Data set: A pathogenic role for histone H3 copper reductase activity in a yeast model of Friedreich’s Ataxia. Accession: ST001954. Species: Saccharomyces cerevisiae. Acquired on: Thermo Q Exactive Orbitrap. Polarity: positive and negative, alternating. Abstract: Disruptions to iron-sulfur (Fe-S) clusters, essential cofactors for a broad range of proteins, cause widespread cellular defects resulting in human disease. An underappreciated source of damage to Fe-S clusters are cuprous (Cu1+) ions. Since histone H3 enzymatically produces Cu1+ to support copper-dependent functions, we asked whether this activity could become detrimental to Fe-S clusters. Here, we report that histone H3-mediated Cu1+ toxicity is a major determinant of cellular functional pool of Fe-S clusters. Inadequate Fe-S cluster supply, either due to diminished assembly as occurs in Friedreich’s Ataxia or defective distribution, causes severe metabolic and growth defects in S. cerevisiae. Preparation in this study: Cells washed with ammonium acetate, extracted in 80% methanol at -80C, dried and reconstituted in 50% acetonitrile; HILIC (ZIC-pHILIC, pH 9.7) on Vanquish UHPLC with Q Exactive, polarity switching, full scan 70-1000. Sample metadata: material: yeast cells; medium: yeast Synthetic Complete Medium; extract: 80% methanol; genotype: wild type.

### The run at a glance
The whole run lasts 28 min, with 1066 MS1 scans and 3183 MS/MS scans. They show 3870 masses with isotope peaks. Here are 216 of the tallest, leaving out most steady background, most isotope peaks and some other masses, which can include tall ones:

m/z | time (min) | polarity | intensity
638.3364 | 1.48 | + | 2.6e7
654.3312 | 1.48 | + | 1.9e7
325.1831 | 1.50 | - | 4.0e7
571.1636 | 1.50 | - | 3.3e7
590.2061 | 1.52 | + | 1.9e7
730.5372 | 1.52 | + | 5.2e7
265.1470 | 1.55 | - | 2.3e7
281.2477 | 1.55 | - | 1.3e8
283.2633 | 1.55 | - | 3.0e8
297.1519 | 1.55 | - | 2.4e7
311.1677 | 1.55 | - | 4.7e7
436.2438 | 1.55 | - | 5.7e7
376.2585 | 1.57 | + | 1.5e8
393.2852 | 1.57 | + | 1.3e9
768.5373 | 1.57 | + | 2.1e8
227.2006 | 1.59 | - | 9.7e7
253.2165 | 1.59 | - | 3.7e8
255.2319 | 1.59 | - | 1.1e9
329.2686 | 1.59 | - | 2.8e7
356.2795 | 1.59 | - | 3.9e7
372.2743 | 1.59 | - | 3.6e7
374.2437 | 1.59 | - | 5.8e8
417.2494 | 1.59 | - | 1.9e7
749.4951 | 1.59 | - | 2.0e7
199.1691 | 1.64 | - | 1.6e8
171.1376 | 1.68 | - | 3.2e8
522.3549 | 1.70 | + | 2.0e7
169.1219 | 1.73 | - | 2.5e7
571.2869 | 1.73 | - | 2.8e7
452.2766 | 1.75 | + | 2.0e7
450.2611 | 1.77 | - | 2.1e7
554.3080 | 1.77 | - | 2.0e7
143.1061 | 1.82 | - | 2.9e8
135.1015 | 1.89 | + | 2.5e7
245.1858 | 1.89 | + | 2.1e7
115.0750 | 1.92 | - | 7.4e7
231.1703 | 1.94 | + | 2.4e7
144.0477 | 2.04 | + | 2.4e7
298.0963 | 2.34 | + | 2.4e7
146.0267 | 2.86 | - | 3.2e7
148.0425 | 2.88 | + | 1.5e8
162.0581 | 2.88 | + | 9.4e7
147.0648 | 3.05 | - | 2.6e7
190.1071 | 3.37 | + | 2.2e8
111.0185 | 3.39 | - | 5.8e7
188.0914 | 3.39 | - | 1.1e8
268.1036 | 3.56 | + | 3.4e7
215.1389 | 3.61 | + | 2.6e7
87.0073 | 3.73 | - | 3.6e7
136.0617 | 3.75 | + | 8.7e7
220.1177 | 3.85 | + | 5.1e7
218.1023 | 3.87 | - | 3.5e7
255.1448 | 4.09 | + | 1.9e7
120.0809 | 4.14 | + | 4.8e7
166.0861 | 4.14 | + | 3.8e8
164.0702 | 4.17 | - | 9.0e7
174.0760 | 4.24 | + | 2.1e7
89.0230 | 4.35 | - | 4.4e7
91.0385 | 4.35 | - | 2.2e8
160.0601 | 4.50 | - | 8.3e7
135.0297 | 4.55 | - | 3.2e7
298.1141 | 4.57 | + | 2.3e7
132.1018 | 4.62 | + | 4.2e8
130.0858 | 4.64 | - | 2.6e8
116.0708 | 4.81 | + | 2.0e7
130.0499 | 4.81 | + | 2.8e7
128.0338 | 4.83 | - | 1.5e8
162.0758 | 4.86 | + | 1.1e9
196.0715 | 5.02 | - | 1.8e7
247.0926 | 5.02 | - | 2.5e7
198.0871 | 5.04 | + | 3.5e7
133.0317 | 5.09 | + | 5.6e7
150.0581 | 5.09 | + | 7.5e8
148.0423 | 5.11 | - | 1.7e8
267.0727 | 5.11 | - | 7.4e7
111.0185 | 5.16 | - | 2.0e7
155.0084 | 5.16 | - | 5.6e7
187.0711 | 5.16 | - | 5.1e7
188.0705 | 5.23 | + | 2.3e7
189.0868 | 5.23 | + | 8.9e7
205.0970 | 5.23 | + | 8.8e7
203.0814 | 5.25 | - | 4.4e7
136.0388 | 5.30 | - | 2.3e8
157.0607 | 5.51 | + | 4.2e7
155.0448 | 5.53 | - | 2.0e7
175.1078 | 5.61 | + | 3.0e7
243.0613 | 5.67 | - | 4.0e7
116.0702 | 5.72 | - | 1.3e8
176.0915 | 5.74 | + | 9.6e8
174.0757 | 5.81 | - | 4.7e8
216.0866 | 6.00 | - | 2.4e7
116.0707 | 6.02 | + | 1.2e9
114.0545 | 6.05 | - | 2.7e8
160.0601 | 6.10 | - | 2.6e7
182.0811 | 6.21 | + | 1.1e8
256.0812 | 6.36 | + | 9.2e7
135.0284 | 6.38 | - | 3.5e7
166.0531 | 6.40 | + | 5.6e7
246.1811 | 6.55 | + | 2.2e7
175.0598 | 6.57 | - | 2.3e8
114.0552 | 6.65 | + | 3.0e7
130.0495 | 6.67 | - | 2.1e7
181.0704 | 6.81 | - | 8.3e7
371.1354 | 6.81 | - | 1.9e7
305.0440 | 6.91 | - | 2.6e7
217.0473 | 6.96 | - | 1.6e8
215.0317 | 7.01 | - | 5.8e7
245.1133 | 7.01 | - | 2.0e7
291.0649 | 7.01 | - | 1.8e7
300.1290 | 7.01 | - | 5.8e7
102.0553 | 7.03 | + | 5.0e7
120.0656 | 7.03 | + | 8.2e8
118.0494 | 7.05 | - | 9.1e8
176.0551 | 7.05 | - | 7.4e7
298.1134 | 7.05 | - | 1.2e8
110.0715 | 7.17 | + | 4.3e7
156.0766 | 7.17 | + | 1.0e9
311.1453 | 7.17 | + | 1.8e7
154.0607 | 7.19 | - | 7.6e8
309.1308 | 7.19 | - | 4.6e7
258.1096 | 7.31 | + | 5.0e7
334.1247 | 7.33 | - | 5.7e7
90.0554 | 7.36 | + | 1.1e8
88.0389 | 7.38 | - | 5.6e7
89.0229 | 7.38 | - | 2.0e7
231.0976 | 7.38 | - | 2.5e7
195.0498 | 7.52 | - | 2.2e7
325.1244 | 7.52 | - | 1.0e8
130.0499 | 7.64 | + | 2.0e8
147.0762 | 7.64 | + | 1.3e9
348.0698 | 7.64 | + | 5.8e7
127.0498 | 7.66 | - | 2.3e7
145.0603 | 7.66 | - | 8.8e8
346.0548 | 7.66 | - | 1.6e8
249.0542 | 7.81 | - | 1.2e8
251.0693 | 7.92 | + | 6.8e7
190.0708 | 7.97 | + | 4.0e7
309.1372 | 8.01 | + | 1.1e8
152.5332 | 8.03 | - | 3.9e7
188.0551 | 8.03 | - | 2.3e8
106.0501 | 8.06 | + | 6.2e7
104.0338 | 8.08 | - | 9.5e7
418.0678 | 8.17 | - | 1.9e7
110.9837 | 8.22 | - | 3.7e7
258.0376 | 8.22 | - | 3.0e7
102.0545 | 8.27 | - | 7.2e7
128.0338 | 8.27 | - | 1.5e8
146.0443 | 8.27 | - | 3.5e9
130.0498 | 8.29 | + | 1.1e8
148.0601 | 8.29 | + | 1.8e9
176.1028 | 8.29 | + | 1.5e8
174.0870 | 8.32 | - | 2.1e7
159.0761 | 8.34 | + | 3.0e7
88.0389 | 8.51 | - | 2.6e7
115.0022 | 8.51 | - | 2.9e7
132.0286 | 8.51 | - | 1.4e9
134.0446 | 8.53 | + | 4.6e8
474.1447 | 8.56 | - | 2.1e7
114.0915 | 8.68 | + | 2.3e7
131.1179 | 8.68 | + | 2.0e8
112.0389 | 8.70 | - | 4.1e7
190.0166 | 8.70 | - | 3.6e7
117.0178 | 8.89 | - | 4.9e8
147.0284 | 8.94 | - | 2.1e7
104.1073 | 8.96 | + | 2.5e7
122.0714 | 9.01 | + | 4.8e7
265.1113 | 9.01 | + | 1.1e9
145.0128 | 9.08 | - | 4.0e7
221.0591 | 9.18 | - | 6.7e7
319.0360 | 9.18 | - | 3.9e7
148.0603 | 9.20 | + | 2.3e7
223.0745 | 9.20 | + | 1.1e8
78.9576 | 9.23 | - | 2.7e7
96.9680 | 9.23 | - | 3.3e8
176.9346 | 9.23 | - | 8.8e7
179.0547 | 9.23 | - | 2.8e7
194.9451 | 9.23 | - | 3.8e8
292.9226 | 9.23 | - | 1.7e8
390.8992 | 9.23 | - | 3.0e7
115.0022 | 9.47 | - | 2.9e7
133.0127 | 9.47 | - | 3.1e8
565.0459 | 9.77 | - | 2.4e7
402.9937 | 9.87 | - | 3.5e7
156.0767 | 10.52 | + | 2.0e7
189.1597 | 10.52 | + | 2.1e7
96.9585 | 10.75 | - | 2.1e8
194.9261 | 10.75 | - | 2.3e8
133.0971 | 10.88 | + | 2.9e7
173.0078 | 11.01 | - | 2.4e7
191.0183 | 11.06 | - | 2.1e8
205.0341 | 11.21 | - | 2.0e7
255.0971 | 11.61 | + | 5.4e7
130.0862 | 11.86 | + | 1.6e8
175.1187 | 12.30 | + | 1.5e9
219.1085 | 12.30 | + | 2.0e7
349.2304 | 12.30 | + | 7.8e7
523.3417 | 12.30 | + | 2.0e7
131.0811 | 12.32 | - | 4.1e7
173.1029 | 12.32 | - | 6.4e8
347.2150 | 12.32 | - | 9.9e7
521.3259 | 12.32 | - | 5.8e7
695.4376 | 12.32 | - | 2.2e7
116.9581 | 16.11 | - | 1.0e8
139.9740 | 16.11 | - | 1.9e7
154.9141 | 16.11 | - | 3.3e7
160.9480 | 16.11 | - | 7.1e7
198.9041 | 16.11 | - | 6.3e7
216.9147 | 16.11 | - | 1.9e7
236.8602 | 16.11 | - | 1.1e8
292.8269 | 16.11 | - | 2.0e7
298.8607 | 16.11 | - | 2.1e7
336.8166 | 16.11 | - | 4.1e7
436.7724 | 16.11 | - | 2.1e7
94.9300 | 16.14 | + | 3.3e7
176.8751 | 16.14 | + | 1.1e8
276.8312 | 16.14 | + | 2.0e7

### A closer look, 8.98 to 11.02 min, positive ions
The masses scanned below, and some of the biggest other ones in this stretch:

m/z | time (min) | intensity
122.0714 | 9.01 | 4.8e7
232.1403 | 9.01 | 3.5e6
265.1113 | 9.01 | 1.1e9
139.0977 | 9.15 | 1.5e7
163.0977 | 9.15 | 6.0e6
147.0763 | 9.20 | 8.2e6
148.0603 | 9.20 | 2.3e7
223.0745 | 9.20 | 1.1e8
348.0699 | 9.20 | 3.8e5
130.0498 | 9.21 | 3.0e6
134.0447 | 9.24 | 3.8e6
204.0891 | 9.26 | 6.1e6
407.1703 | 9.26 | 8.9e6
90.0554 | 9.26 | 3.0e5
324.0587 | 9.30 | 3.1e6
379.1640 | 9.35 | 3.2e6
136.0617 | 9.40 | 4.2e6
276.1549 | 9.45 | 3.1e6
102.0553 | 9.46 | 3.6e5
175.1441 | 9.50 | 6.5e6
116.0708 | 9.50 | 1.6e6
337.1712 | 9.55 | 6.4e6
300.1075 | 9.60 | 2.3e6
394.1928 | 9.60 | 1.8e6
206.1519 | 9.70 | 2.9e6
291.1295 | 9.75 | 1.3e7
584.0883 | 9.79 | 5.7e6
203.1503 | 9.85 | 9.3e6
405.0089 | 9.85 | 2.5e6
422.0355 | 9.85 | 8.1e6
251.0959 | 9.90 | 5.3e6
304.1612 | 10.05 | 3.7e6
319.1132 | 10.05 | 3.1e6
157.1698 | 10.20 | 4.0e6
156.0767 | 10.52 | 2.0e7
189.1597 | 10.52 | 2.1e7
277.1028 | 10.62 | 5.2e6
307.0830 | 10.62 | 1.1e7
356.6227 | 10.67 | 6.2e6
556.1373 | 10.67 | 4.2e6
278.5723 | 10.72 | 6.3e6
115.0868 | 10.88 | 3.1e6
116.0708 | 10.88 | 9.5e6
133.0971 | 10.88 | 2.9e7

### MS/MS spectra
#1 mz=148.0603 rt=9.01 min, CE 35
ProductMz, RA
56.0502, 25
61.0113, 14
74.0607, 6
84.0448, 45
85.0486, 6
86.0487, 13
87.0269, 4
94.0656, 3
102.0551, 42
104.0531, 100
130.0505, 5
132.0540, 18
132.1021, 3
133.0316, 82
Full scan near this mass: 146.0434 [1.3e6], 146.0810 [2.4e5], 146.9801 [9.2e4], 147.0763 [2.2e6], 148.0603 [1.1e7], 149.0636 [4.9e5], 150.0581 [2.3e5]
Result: [M+H]+ of C5H9NO4, probably glutamic acid, NC(CCC(=O)O)C(=O)O. Some main peaks are unassigned, so the spectrum may be mixed.

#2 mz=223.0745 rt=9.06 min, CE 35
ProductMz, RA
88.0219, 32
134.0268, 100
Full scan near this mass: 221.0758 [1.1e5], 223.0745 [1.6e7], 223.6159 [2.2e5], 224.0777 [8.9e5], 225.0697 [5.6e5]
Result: [M+H]+ of C7H14N2O4S, probably Cystathionine, NC(CCSCC(N)C(=O)O)C(=O)O. Confidence 0.89. Likely class: Carboxylic acids and derivatives.
Peak formulas, by exact mass:
88.0219 = C3H6NS+ loss of C4H9NO4
134.0268 = C4H8NO2S+ loss of C3H7NO2
Chance of each structure for C7H14N2O4S [M+H]+:
Cystathionine, NC(CCSCC(N)C(=O)O)C(=O)O 89%
other 11%

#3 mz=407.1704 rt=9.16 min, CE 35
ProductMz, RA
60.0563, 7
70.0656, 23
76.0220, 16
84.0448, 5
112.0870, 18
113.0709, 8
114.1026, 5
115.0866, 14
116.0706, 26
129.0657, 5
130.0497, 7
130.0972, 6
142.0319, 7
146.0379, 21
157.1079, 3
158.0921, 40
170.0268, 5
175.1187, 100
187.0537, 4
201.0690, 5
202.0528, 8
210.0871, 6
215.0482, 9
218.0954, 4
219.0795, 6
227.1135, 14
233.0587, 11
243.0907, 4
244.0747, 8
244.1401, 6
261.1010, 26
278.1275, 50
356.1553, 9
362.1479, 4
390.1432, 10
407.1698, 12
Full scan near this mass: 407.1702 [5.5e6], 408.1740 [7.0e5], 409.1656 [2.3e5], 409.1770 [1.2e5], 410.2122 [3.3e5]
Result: Likely formula C14H26N6O6S ([M+H]+, ion C14H27N6O6S+). Confidence 0.98.
Peak formulas, by exact mass:
70.0656 = C4H8N+
76.0220 = C2H6NS+
84.0448 = C4H6NO+
112.0870 = C5H10N3+
113.0709 = C5H9N2O+
114.1026 = C5H12N3+
115.0866 = C5H11N2O+
116.0706 = C5H10NO2+
129.0657 = C5H9N2O2+
130.0497 = C5H8NO3+
130.0972 = C5H12N3O+
142.0319 = C6H8NOS+
146.0379 = C4H8N3OS+
158.0921 = C6H12N3O2+
170.0268 = C7H8NO2S+
175.1187 = C6H15N4O2+
201.0690 = C8H13N2O2S+
202.0528 = C8H12NO3S+
210.0871 = C9H12N3O3+ loss of C5H15N3O3S
215.0482 = C8H11N2O3S+ loss of C6H16N4O3
219.0795 = C8H15N2O3S+ loss of C6H12N4O3
227.1135 = C9H15N4O3+ loss of C5H12N2O3S
233.0587 = C8H13N2O4S+ loss of C6H14N4O2
244.0747 = C9H14N3O3S+ loss of C5H13N3O3
244.1401 = C9H18N5O3+ loss of C5H9NO3S
261.1010 = C9H17N4O3S+ loss of C5H10N2O3
278.1275 = C9H20N5O3S+ loss of C5H7NO3
356.1553 = C14H22N5O6+
390.1432 = C14H24N5O6S+ loss of NH3
407.1698 = C14H27N6O6S+ (precursor)

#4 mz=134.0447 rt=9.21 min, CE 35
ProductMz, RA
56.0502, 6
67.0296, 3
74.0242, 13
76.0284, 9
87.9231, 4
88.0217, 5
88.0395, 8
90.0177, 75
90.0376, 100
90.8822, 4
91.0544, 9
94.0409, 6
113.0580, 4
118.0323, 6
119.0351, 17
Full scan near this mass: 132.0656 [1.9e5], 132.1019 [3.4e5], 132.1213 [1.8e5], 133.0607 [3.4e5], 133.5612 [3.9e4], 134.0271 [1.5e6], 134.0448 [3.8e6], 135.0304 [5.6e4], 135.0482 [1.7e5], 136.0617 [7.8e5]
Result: Ion formula C4H8NO4+; adduct and structure open.

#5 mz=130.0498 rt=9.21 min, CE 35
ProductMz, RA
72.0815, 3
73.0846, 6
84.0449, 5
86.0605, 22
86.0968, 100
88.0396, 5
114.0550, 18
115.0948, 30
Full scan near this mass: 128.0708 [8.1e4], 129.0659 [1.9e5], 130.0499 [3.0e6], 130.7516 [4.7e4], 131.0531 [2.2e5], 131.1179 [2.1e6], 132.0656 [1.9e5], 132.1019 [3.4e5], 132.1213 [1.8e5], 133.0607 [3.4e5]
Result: Best ion formula, uncertain: C5H8NO3+. Some main peaks are unassigned, so the spectrum may be mixed.

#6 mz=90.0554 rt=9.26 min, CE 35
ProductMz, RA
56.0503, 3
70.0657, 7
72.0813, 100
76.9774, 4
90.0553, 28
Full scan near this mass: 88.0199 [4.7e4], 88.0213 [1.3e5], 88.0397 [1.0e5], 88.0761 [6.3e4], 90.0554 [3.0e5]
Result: Ion formula C3H8NO2+; adduct and structure open.

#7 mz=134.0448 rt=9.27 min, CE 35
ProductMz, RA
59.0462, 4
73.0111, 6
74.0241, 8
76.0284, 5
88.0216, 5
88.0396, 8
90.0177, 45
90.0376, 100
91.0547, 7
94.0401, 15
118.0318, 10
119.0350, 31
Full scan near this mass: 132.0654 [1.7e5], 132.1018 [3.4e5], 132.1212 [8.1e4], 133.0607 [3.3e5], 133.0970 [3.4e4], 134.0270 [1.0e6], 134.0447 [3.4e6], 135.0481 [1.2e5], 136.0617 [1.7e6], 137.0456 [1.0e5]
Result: Ion formula C4H8NO4+; adduct and structure open. Some main peaks are unassigned, so the spectrum may be mixed.

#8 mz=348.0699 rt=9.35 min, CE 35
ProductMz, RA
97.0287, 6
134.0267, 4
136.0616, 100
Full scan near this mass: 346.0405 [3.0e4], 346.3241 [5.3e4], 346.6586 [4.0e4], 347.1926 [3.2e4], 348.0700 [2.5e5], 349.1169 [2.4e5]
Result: [M+H]+ of C10H14N5O7P; probably adenosine 5'-monophosphate, Nc1ncnc2c1ncn2C1OC(COP(=O)(O)O)C(O)C1O or a near isomer. Confidence 0.83. Likely class: Purine nucleotides.
Peak formulas, by exact mass:
97.0287 = C5H5O2+
Chance of each structure for C10H14N5O7P [M+H]+:
adenosine 5'-monophosphate, Nc1ncnc2c1ncn2C1OC(COP(=O)(O)O)C(O)C1O 39%
2'-Adenylic acid, Nc1ncnc2c1ncn2C1OC(CO)C(O)C1OP(=O)(O)O 4%
other 57%

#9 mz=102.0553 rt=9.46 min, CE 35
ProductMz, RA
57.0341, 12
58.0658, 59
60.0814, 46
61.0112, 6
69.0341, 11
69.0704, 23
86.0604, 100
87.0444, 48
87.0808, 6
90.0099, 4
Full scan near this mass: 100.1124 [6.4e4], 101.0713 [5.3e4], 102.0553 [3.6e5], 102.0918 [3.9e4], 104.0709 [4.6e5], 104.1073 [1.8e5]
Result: Ion formula C4H8NO2+; adduct and structure open.

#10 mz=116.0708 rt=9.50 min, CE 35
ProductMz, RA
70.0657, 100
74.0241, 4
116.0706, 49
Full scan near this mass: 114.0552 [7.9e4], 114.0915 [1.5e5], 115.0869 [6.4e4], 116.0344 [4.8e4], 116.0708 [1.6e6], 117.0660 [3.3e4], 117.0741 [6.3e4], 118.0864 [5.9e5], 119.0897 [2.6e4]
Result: [M+H]+ of C5H9NO2, probably Proline, O=C(O)C1CCCN1. Confidence 0.78. Likely class: Carboxylic acids and derivatives.
Peak formulas, by exact mass:
70.0657 = C4H8N+ pyrrolinium (proline/pyrrolidine immonium)
74.0241 = C2H4NO2+ loss of C3H6
116.0706 = C5H10NO2+ (precursor)
Chance of each structure for C5H9NO2 [M+H]+:
Proline, O=C(O)C1CCCN1 78%
other 22%

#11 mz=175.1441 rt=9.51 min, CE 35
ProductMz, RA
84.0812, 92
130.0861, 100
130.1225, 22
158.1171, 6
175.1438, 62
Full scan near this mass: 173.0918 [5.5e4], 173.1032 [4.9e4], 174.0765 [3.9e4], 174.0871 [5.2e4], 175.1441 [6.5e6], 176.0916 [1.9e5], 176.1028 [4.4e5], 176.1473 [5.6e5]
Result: Likely formula C8H18N2O2 ([M+H]+, ion C8H19N2O2+). Confidence 0.81. Likely class: Carboxylic acids and derivatives.
Peak formulas, by exact mass:
84.0812 = C5H10N+ loss of C3H9NO2
130.0861 = C6H12NO2+ loss of C2H7N
130.1225 = C7H16NO+ loss of CH3NO
158.1171 = C8H16NO2+ loss of NH3
175.1438 = C8H19N2O2+ (precursor)
Chance of each structure for C8H18N2O2 [M+H]+:
N6,N6-Dimethyllysine, CN(C)CCCCC(N)C(=O)O 38%
2-amino-6-(ethylamino)hexanoic acid, CCNCCCCC(N)C(=O)O 5%
other 57%

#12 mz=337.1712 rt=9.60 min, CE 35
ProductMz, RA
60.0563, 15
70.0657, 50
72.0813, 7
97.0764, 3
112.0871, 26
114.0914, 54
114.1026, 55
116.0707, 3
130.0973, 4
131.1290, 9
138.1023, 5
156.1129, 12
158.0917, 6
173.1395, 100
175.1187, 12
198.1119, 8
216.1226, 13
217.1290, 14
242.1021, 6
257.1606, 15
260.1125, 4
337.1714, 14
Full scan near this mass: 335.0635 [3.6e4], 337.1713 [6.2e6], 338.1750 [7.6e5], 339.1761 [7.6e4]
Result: Best ion formula, uncertain: C12H25N4O7+. Confidence 0.64.
Peak formulas, by exact mass:
70.0657 = C4H8N+
72.0813 = C4H10N+
112.0871 = C5H10N3+
114.0914 = C6H12NO+
114.1026 = C5H12N3+
130.0973 = C5H12N3O+
131.1290 = C5H15N4+
138.1023 = C7H12N3+ loss of C5H13NO7
156.1129 = C7H14N3O+ loss of C5H11NO6
158.0917 = C6H12N3O2+ loss of C6H13NO5
173.1395 = C7H17N4O+ loss of C5H8O6
175.1187 = C6H15N4O2+ loss of C6H10O5
198.1119 = C10H16NO3+ loss of C2H9N3O4
216.1226 = C10H18NO4+ loss of C2H7N3O3
217.1290 = C8H17N4O3+ loss of C4H8O4
242.1021 = C11H16NO5+
257.1606 = C11H21N4O3+ loss of CH4O4
260.1125 = C11H18NO6+ loss of CH7N3O
337.1714 = C12H25N4O7+ (precursor)

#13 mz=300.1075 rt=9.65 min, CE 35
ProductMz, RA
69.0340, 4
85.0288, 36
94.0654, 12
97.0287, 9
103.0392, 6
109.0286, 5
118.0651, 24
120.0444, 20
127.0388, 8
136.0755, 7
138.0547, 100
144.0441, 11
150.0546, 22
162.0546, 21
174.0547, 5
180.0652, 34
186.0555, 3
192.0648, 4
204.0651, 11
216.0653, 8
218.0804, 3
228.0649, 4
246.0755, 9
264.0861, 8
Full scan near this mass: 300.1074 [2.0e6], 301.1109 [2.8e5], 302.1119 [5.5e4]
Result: Tentative: N-(4-carboxyphenyl)hexopyranosylamine (C13H17NO7, [M+H]+), O=C(O)c1ccc(NC2OC(CO)C(O)C(O)C2O)cc1, or a close isomer. Belongs to Benzenoids > Benzene and substituted derivatives.
Peak formulas, by exact mass:
69.0340 = C4H5O+
85.0288 = C4H5O2+
118.0651 = C8H8N+ loss of C5H10O7
120.0444 = C7H6NO+ loss of C6H12O6
138.0547 = C7H8NO2+ loss of C6H10O5
144.0441 = C9H6NO+
150.0546 = C8H8NO2+ loss of C5H10O5
162.0546 = C9H8NO2+ loss of C4H10O5
180.0652 = C9H10NO3+ loss of C4H8O4
204.0651 = C11H10NO3+
246.0755 = C13H12NO4+ loss of 3 H2O

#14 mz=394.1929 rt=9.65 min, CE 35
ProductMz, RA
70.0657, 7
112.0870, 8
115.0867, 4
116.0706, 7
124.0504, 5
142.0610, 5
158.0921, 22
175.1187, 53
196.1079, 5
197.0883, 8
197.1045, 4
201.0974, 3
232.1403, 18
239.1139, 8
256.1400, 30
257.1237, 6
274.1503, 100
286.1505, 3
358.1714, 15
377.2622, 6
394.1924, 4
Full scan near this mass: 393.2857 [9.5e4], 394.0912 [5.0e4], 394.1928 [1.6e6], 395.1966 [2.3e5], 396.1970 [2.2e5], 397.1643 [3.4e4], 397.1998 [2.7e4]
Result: Precursor loses 2 H2O to 358.1714, C6H10O5 to 232.1403. Fragments with one fitting formula: 116.0706 C5H10NO2+, 70.0657 C4H8N+.

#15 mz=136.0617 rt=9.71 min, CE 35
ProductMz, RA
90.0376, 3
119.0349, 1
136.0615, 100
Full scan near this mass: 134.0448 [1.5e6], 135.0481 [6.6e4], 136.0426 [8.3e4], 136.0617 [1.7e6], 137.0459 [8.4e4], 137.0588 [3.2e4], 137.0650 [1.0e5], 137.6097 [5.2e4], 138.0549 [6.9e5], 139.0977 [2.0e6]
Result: Best ion formula, uncertain: C5H6N5+.

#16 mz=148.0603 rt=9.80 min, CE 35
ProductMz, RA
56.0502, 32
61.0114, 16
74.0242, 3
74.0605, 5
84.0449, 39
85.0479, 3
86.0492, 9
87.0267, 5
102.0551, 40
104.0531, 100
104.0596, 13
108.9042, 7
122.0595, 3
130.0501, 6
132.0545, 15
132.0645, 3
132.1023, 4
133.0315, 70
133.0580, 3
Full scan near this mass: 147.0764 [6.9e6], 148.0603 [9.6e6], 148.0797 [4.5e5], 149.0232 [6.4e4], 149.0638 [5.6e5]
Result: [M+H]+ of C5H9NO4, probably glutamic acid, NC(CCC(=O)O)C(=O)O. Some main peaks are unassigned, so the spectrum may be mixed.

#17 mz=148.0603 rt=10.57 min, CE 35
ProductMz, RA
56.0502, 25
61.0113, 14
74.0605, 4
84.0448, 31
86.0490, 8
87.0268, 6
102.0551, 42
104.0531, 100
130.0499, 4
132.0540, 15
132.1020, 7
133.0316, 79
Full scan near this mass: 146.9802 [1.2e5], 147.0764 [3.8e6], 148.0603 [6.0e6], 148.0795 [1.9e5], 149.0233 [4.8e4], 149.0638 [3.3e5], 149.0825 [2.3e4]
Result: Likely formula C5H9NO4 ([M+H]+, ion C5H10NO4+). Some main peaks are unassigned, so the spectrum may be mixed.

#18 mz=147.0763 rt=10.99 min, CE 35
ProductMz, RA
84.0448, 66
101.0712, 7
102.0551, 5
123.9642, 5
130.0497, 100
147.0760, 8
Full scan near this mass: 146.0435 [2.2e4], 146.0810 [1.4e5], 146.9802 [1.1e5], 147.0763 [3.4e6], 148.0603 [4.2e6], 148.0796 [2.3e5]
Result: Neutral formula C5H10N2O3 ([M+H]+); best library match Glutamine, SMILES N=C(O)CCC(N)C(=O)O.
Peak formulas, by exact mass:
84.0448 = C4H6NO+ loss of CH5NO2
101.0712 = C4H9N2O+ loss of CH2O2
102.0551 = C4H8NO2+ loss of CH3NO
130.0497 = C5H8NO3+ loss of NH3
147.0760 = C5H11N2O3+ (precursor)

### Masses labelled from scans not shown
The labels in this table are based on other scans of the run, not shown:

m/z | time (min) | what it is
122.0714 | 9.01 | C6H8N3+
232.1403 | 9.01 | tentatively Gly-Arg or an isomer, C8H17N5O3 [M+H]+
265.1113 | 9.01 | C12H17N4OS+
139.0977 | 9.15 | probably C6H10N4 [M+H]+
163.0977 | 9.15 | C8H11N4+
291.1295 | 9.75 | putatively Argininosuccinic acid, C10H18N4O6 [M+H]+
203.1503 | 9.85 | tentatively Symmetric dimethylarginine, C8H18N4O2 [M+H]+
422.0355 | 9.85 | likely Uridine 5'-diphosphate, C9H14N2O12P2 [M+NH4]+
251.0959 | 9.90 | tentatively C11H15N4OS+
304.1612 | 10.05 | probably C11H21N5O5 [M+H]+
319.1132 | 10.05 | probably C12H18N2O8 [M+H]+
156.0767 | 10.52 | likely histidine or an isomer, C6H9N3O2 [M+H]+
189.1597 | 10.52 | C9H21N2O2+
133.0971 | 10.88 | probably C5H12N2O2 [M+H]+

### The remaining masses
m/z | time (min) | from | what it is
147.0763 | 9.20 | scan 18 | putatively Glutamine, C5H10N2O3 [M+H]+
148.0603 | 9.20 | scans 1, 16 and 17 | likely glutamic acid, C5H9NO4 [M+H]+ (the spectrum may be mixed)
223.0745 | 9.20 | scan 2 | likely Cystathionine, C7H14N2O4S [M+H]+
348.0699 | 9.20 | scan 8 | likely adenosine 5'-monophosphate or an isomer, C10H14N5O7P [M+H]+
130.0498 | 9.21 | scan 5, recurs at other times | tentatively C5H8NO3+ (the spectrum may be mixed) (perhaps background, or a peak's tail)
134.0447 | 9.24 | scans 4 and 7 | probably C4H8NO4+
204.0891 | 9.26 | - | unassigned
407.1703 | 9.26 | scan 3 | probably C14H26N6O6S [M+H]+
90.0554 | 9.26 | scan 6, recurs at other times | probably C3H8NO2+ (perhaps background, or a peak's tail)
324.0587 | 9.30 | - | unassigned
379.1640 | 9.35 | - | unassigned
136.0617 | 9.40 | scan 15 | tentatively C5H6N5+
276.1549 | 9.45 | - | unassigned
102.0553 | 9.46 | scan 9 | probably C4H8NO2+
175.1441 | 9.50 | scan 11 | probably C8H18N2O2 [M+H]+
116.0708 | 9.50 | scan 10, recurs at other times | likely Proline, C5H9NO2 [M+H]+ (perhaps background, or a peak's tail)
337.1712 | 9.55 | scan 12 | tentatively C12H25N4O7+
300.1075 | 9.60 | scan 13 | tentatively N-(4-carboxyphenyl)hexopyranosylamine or an isomer, C13H17NO7 [M+H]+
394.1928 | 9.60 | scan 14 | unassigned
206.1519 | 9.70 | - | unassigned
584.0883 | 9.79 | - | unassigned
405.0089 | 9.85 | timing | probably [M+H]+ of the molecule that gives 422.0355 (likely Uridine 5'-diphosphate)
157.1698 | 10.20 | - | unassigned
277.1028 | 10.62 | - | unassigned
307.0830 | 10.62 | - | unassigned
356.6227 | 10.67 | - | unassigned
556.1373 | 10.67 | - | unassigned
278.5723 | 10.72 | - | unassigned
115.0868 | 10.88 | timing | probably [M+H-H2O]+ of the molecule that gives 133.0971 (C5H12N2O2)
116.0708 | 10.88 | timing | probably [M+H-NH3]+ of the molecule that gives 133.0971 (C5H12N2O2)

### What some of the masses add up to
- At 9.85 min, 2 masses probably come from one molecule, likely Uridine 5'-diphosphate (C9H14N2O12P2): 422.0355 [M+NH4]+ and 405.0089 [M+H]+.
- At 10.88 min, 3 masses probably come from one molecule, C5H12N2O2: 133.0971 [M+H]+, 115.0868 [M+H-H2O]+ and 116.0708 [M+H-NH3]+.